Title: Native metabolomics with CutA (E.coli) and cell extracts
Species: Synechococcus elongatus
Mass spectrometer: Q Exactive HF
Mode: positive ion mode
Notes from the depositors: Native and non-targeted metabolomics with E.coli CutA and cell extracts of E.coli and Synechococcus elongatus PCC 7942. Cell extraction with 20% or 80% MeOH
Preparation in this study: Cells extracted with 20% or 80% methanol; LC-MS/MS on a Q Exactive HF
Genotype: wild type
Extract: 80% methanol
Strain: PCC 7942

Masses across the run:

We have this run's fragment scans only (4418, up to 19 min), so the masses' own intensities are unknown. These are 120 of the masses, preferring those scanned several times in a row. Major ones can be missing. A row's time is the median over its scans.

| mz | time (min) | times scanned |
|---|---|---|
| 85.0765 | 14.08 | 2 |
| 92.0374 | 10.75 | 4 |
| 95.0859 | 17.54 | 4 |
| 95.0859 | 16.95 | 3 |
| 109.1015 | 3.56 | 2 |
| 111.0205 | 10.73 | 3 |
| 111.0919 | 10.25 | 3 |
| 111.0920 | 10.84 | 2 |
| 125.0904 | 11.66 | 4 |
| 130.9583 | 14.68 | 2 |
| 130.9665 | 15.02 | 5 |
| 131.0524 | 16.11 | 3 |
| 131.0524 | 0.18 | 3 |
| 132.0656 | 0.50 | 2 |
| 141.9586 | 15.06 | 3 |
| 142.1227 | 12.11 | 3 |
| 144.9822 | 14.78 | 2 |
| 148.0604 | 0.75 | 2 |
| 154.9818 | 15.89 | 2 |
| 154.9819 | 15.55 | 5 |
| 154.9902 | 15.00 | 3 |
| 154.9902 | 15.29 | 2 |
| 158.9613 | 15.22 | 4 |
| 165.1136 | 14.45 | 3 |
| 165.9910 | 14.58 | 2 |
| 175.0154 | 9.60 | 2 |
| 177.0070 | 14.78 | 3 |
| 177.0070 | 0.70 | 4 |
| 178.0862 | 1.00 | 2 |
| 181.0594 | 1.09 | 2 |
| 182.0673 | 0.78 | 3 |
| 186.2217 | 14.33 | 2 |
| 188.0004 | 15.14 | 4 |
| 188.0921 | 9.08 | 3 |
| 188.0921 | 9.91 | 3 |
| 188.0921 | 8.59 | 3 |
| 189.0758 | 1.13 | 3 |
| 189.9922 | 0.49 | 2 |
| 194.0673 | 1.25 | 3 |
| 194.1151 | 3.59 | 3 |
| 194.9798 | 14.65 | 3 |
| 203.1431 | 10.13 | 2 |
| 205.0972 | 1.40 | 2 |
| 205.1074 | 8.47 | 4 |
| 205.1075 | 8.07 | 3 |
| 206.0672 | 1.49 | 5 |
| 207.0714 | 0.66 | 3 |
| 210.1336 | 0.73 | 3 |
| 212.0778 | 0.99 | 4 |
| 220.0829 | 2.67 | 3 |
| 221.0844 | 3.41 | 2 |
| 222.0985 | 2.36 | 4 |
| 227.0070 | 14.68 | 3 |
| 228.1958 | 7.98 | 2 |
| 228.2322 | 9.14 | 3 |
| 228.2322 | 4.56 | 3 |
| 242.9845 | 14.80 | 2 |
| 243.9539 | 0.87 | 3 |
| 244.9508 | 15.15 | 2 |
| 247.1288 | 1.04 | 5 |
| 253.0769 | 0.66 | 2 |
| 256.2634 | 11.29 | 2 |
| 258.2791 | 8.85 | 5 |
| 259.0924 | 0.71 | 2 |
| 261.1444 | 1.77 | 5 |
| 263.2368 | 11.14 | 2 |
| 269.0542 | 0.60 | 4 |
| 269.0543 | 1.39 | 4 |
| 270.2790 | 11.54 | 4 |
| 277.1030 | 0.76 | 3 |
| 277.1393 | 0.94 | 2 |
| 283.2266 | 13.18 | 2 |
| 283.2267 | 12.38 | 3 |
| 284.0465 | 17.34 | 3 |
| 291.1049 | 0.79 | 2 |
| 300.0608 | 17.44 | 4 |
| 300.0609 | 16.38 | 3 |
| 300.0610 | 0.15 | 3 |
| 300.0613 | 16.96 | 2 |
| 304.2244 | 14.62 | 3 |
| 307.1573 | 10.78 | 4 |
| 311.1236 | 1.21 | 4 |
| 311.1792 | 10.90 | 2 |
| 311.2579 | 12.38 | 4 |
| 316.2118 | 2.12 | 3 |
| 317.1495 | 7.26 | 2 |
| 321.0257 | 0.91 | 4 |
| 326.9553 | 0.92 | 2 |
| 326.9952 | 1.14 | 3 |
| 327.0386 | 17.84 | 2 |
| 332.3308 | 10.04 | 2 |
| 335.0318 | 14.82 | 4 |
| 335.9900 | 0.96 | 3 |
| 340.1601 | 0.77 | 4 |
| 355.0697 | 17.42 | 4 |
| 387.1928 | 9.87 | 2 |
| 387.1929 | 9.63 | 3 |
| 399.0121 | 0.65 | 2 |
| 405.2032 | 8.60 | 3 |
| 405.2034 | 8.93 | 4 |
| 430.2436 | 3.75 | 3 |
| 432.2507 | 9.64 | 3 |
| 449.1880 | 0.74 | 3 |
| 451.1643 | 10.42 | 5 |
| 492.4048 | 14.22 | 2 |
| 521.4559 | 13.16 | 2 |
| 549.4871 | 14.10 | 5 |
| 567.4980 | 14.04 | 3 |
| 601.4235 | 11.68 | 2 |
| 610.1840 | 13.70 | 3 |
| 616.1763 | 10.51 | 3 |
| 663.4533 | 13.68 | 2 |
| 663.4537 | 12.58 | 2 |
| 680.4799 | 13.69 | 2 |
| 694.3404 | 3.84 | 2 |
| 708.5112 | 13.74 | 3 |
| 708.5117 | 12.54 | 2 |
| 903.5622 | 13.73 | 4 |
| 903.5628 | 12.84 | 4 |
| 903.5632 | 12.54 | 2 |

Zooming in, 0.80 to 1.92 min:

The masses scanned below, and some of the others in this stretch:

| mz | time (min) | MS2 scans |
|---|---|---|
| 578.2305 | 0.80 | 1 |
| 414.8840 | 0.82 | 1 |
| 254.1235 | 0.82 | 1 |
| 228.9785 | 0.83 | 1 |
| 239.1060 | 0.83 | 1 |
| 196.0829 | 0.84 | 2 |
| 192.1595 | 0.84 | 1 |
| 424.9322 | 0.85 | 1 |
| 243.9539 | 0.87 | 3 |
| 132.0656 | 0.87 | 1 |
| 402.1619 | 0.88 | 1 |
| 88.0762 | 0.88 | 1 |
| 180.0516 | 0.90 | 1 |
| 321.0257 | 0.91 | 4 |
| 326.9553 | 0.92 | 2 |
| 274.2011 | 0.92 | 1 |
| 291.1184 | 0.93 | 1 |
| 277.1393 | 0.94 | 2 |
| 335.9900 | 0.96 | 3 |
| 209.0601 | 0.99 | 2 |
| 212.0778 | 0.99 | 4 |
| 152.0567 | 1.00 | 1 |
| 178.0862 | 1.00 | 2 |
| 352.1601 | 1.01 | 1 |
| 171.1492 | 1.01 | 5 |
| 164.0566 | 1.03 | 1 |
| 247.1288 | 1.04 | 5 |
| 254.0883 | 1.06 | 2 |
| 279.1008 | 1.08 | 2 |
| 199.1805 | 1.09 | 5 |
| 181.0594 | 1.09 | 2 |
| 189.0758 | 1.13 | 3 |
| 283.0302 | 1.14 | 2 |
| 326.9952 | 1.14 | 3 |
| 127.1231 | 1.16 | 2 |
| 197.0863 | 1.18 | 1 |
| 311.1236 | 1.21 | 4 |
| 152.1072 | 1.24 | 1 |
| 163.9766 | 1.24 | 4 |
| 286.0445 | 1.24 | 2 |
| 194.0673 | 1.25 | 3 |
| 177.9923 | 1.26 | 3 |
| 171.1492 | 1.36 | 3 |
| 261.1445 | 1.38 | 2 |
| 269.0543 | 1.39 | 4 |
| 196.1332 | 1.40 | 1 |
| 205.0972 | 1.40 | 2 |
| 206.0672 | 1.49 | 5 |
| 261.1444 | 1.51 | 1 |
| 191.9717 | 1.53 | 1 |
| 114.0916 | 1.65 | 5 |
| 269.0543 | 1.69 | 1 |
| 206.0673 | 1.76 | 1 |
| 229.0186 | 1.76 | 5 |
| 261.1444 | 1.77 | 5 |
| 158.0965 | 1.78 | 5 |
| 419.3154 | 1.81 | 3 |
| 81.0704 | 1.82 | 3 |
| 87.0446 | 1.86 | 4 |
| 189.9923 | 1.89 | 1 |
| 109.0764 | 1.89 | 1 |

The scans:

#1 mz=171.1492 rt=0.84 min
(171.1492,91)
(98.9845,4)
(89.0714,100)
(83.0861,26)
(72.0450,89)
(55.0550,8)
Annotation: Assigned product ions: 89.0714 C3H9N2O+, 83.0861 C6H11+, 72.0450 C3H6NO+, 55.0550 C4H7+. Likely formula C9H18N2O ([M+H]+, ion C9H19N2O+). (p = 0.90).
Possible structures for C9H18N2O [M+H]+ (probability): 3-Cyclohexyl-1,1-dimethylurea, CN(C)C(=O)NC1CCCCC1: 0.28 | not listed: 0.72

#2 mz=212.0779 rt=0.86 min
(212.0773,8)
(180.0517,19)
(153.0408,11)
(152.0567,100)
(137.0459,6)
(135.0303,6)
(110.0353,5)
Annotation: Peaks explained: 180.0517 C6H6N5O2+, 153.0408 C5H5N4O2+, 152.0567 C5H6N5O+. Likely formula C7H9N5O3 ([M+H]+, ion C7H10N5O3+). (p = 0.97)

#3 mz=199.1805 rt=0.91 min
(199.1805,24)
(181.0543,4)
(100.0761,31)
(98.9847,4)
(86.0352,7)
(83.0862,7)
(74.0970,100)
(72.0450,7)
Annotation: Likely formula C11H22N2O ([M+H]+, ion C11H23N2O+). (p = 0.94). Likely class: Organic carbonic acids and derivatives.
Possible structures for C11H22N2O [M+H]+ (probability): 3-cyclohexyl-1,1-diethylurea, CCN(CC)C(=O)NC1CCCCC1: 0.20 | not listed: 0.80

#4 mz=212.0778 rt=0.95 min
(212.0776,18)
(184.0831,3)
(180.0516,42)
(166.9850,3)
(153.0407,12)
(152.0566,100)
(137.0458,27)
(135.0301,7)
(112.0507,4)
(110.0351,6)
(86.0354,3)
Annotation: Likely formula C7H9N5O3 ([M+H]+, ion C7H10N5O3+). (p = 0.96)

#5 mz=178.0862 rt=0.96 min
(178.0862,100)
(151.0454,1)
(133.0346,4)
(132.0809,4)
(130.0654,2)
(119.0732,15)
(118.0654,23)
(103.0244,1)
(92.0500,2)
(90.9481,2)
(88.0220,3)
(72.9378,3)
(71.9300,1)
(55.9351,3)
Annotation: Assigned product ions: 132.0809 C9H10N+, 130.0654 C9H8N+, 118.0654 C8H8N+, 92.0500 C6H6N+. The ion is C10H12NO2+. (p = 0.96). Likely class: Pyridines and derivatives.
Possible structures for C10H11NO2 [M+H]+ (probability): 5-pyridin-3-ylpent-4-enoic acid, O=C(O)CCC=Cc1cccnc1: 0.49 | not listed: 0.51

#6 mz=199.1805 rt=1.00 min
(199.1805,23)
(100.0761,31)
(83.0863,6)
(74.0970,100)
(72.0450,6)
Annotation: Assigned product ions: 100.0761 C5H10NO+, 83.0863 C6H11+, 74.0970 C4H12N+, 72.0450 C3H6NO+. Likely formula C11H22N2O ([M+H]+, ion C11H23N2O+). (p = 0.96). Likely class: Organic carbonic acids and derivatives.
Possible structures for C11H22N2O [M+H]+ (probability): 3-cyclohexyl-1,1-diethylurea, CCN(CC)C(=O)NC1CCCCC1: 0.20 | not listed: 0.80

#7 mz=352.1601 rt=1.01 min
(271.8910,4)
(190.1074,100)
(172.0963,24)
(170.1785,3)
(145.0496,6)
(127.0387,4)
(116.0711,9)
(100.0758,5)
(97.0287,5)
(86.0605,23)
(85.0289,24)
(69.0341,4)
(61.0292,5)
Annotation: Assigned product ions: 190.1074 C8H16NO4+, 172.0963 C8H14NO3+, 86.0605 C4H8NO+, 85.0289 C4H5O2+. The ion is C14H26NO9+. (p = 0.96)

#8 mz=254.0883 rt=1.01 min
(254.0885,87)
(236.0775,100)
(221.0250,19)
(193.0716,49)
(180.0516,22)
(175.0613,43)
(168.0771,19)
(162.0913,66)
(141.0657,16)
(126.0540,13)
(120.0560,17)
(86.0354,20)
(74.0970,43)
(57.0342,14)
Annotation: Likely formula C9H11N5O4 ([M+H]+, ion C9H12N5O4+). (p = 0.94).
Possible structures for C9H11N5O4 [M+H]+ (probability): CCC(=O)C1=Nc2c([nH]c(N)nc2=O)N(O)C1O (in silico): 0.07 | CC(O)C(O)C1=NC2=NC(=N)NC(=O)C2NC1=O: 0.04 | CC(O)C(=O)C1=Nc2c([nH]c(N)nc2=O)NC1O (in silico): 0.04 | not listed: 0.85

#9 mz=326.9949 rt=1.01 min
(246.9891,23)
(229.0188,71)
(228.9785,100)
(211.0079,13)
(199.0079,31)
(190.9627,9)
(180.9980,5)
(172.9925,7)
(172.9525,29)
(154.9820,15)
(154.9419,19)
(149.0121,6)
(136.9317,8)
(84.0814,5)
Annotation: Neutral losses: H3PO4 to 229.0188. Fragments with one fitting formula: 84.0814 C5H10N+.

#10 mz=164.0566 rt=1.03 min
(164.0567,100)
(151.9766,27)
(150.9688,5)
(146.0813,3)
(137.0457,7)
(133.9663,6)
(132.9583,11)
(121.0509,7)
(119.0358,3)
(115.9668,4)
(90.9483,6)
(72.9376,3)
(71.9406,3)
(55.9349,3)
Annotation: Neutral losses: HCN to 137.0457, HNCO to 121.0509. The ion is C6H6N5O+. May be an in-source fragment.

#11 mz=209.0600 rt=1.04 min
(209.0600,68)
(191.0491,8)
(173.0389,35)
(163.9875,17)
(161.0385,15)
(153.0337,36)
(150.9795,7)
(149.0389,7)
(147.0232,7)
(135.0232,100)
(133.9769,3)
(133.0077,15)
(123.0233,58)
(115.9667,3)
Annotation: Neutral losses: 2 H2O to 173.0389. Candidate ion formulas, none certain: C14H9O2+ 0.87.

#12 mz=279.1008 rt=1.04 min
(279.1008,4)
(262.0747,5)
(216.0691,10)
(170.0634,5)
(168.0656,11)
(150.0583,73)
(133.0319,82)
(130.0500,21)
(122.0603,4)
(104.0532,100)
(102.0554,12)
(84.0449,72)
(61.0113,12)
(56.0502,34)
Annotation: [M+H]+, C10H18N2O5S, CSCCC(N=C(O)CCC(N)C(=O)O)C(=O)O, gamma-Glutamylmethionine [level 2]

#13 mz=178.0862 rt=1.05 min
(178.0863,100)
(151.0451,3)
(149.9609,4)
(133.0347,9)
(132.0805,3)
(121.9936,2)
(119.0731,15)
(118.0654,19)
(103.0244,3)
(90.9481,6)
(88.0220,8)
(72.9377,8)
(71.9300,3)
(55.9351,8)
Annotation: Neutral losses: CH2O2 to 132.0805, C2H4O2 to 118.0654. The ion is C10H12NO2+.

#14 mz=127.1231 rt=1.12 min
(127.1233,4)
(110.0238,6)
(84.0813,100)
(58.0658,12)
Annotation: The ion is C7H15N2+. (p = 1.00)

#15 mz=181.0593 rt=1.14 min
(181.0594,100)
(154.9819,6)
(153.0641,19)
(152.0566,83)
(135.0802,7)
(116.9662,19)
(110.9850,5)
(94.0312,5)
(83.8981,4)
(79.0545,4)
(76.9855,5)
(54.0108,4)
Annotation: Neutral losses: CO to 153.0641. Fragments with one fitting formula: 79.0545 C6H7+.

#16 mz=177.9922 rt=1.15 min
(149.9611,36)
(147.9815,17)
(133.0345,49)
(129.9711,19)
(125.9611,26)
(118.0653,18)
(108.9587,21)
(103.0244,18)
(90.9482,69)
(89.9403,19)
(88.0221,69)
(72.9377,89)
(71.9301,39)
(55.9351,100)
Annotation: Likely inorganic or metal-containing ion. (p = 0.80)

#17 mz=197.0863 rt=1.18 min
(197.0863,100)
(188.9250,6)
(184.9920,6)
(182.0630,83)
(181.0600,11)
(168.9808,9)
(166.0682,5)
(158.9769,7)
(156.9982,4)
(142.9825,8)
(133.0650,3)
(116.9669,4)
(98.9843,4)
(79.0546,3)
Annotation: The ion is C7H10N5O2+. What was isolated is the M+1 isotope of that ion.

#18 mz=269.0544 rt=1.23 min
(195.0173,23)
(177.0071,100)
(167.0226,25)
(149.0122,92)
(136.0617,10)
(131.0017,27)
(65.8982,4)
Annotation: Likely metal adduct ion. This scan alone may not settle the call. (p = 0.75)

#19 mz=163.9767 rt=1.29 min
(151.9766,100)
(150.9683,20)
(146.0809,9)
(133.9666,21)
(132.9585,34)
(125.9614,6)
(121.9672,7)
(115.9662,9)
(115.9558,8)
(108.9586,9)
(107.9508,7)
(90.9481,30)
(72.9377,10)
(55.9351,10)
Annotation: Likely inorganic or metal-containing ion. (p = 0.80)

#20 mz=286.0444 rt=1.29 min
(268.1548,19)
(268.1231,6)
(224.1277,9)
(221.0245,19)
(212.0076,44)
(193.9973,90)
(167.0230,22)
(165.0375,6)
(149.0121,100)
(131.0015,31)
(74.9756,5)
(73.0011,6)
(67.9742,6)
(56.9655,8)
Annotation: Likely metal adduct ion. (p = 0.62)

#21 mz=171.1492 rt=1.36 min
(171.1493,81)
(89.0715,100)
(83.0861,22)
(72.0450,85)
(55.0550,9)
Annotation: Likely formula C9H18N2O ([M+H]+, ion C9H19N2O+). (p = 0.91).
Possible structures for C9H18N2O [M+H]+ (probability): 3-Cyclohexyl-1,1-dimethylurea, CN(C)C(=O)NC1CCCCC1: 0.28 | not listed: 0.72

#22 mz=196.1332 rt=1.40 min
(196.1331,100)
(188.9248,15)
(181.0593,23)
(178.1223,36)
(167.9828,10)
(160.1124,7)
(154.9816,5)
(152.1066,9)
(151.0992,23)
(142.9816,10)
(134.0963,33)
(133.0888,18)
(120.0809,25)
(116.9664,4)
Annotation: The ion is C11H18NO2+. (p = 1.00)

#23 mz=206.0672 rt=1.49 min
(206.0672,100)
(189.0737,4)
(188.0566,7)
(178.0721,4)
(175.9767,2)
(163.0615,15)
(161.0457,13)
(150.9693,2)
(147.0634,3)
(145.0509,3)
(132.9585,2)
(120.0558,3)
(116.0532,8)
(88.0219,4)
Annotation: Neutral losses: H2O to 188.0566, CO to 178.0721, HNCO to 163.0615, CH3NO to 161.0457. Ion formula probably C8H8N5O2+. This spectrum alone may not be enough to confirm it. (p = 0.84).
Possible structures for C8H7N5O2 [M+H]+ (probability): 6-acetyl-2-amino-3H-pteridin-4-one, CC(=O)c1cnc2nc(N)[nH]c(=O)c2n1: 0.21 | 7-acetyl-2-amino-3H-pteridin-4-one, CC(=O)c1cnc2c(=O)[nH]c(N)nc2n1: 0.08 | fpreQ1, NC1=NC(=O)C2=C(CNC=O)C=NC2=N1: 0.08 | not listed: 0.63

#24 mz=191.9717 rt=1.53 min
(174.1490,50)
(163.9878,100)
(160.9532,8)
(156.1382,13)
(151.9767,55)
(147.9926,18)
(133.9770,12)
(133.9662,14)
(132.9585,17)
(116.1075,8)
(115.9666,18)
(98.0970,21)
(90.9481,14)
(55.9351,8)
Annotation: Likely inorganic or metal-containing ion. (p = 0.80)

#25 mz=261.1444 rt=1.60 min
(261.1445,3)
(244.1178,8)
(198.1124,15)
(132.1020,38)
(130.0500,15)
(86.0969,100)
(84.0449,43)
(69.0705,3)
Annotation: Neutral losses: C5H7NO3 to 132.1020. Assigned ions: 244.1178 C11H18NO5+, 198.1124 C10H16NO3+, 132.1020 C6H14NO2+, 130.0500 C5H8NO3+, 86.0969 C5H12N+, 84.0449 C4H6NO+. [M+H]+ of C11H20N2O5; a weak lead is 2-[[(4S)-4-amino-4-carboxybutanoyl]amino]hexanoic acid, CCCCC(NC(=O)CCC(N)C(=O)O)C(=O)O or something close to it. (p = 0.51) Likely class: Carboxylic acids and derivatives.

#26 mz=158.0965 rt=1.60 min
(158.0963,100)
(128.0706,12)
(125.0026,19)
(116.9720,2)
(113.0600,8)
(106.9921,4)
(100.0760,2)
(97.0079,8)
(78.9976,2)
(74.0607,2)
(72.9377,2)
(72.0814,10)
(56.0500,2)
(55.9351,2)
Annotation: Fragments with one fitting formula: 56.0500 C3H6N+.

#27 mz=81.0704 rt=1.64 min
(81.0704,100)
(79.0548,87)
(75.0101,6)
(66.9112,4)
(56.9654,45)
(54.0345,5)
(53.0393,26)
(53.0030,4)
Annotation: Neutral losses: C2H4 to 53.0393. Fragments with one fitting formula: 79.0548 C6H7+.

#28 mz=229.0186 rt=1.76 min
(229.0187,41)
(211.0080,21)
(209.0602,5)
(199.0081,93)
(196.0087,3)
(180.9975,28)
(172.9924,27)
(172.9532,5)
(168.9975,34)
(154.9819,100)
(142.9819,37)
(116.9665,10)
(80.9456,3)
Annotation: Neutral losses: H2O to 211.0080, CH2O to 199.0081, C2H4O2 to 168.9975.

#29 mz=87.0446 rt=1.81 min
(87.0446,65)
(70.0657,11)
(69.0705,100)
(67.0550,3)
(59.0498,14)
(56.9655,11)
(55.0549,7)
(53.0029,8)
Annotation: Neutral losses: CO to 59.0498.

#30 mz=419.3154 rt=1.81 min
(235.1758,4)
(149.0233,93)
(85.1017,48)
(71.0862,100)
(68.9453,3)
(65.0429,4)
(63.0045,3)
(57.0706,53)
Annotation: Fragments with one fitting formula: 149.0233 C8H5O3+, 85.1017 C6H13+, 71.0862 C5H11+.

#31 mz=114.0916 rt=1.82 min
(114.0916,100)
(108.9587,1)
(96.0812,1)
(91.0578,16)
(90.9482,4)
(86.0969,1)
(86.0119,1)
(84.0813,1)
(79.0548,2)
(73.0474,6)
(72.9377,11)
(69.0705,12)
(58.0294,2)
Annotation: Neutral losses: H2O + NH3 to 79.0548, CH3NO to 69.0705, C4H8 to 58.0294. Likely formula C6H11NO ([M+H]+, ion C6H12NO+).

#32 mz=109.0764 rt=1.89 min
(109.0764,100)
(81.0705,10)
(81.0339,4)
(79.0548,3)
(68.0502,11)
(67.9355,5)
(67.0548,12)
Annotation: Assigned product ions: 68.0502 C4H6N+, 67.0548 C5H7+. The ion is C6H9N2+. (p = 1.00) Likely class: Diazines.

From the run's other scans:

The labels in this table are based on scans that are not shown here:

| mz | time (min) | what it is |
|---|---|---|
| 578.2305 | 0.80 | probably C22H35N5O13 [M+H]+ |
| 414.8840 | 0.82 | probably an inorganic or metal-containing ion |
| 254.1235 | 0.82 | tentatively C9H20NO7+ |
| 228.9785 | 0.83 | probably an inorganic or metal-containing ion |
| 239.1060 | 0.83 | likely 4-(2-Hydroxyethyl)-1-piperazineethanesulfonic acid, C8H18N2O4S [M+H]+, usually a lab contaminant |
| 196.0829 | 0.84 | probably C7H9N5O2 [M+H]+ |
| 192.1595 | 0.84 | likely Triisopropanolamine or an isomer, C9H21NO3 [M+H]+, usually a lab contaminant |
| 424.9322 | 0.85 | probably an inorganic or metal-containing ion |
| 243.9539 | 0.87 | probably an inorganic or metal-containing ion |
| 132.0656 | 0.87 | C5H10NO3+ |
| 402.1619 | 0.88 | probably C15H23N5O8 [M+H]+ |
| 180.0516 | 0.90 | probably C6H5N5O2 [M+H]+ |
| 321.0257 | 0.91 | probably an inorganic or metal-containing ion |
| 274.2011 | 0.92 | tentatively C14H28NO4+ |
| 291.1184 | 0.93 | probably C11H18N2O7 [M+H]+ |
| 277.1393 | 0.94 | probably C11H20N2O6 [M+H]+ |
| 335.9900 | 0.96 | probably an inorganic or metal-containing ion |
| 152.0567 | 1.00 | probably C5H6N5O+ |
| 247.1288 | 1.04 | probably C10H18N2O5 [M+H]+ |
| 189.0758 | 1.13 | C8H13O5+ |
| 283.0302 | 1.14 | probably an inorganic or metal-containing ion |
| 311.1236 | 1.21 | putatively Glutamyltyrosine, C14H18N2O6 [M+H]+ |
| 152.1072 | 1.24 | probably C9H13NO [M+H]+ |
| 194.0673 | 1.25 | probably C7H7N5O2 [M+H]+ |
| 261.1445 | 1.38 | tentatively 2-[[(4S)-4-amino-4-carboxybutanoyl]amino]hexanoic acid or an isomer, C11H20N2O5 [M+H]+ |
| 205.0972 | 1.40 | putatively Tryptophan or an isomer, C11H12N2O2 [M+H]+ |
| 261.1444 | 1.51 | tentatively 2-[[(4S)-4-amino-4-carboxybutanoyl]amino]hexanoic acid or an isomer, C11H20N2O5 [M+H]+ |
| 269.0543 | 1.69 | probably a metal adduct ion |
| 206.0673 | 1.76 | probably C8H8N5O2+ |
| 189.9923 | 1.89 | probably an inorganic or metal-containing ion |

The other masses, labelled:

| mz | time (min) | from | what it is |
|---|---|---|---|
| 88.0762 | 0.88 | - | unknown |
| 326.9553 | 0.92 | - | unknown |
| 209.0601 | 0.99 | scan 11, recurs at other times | unknown (perhaps background, or a peak's tail) |
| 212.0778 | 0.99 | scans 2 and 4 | probably C7H9N5O3 [M+H]+ |
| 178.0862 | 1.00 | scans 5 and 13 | C10H12NO2+ |
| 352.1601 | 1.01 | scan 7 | C14H26NO9+ |
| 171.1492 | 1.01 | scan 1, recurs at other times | probably C9H18N2O [M+H]+ (perhaps background, or a peak's tail) |
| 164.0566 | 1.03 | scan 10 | probably C6H6N5O+ |
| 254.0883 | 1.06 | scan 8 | probably C9H11N5O4 [M+H]+ |
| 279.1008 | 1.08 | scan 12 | putatively gamma-Glutamylmethionine, C10H18N2O5S [M+H]+ |
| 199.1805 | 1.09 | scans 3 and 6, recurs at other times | probably C11H22N2O [M+H]+ (perhaps background, or a peak's tail) |
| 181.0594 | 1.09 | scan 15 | unknown |
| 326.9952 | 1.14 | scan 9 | unknown |
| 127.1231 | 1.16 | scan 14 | C7H15N2+ |
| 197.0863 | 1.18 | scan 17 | perhaps an isotope peak of C7H10N5O2+ |
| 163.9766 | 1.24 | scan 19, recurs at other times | probably an inorganic or metal-containing ion (perhaps background, or a peak's tail) |
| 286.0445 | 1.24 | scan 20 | probably a metal adduct ion |
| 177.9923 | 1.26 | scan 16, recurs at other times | probably an inorganic or metal-containing ion (perhaps background, or a peak's tail) |
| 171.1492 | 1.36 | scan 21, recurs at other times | probably C9H18N2O [M+H]+ (perhaps background, or a peak's tail) |
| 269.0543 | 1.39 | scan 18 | probably a metal adduct ion |
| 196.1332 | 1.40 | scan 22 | C11H18NO2+ |
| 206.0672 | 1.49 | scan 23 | tentatively C8H8N5O2+ |
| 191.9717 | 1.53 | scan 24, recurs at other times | probably an inorganic or metal-containing ion (perhaps background, or a peak's tail) |
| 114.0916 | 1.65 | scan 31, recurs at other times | probably C6H11NO [M+H]+ (perhaps background, or a peak's tail) |
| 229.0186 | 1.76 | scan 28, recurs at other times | unknown (perhaps background, or a peak's tail) |
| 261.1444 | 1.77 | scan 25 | tentatively 2-[[(4S)-4-amino-4-carboxybutanoyl]amino]hexanoic acid or an isomer, C11H20N2O5 [M+H]+ |
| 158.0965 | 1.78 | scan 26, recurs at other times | unknown (perhaps background, or a peak's tail) |
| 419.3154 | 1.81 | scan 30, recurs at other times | unknown (perhaps background, or a peak's tail) |
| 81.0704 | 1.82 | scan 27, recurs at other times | unknown (perhaps background, or a peak's tail) |
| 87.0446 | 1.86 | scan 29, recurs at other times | unknown (perhaps background, or a peak's tail) |
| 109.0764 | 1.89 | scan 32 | C6H9N2+ |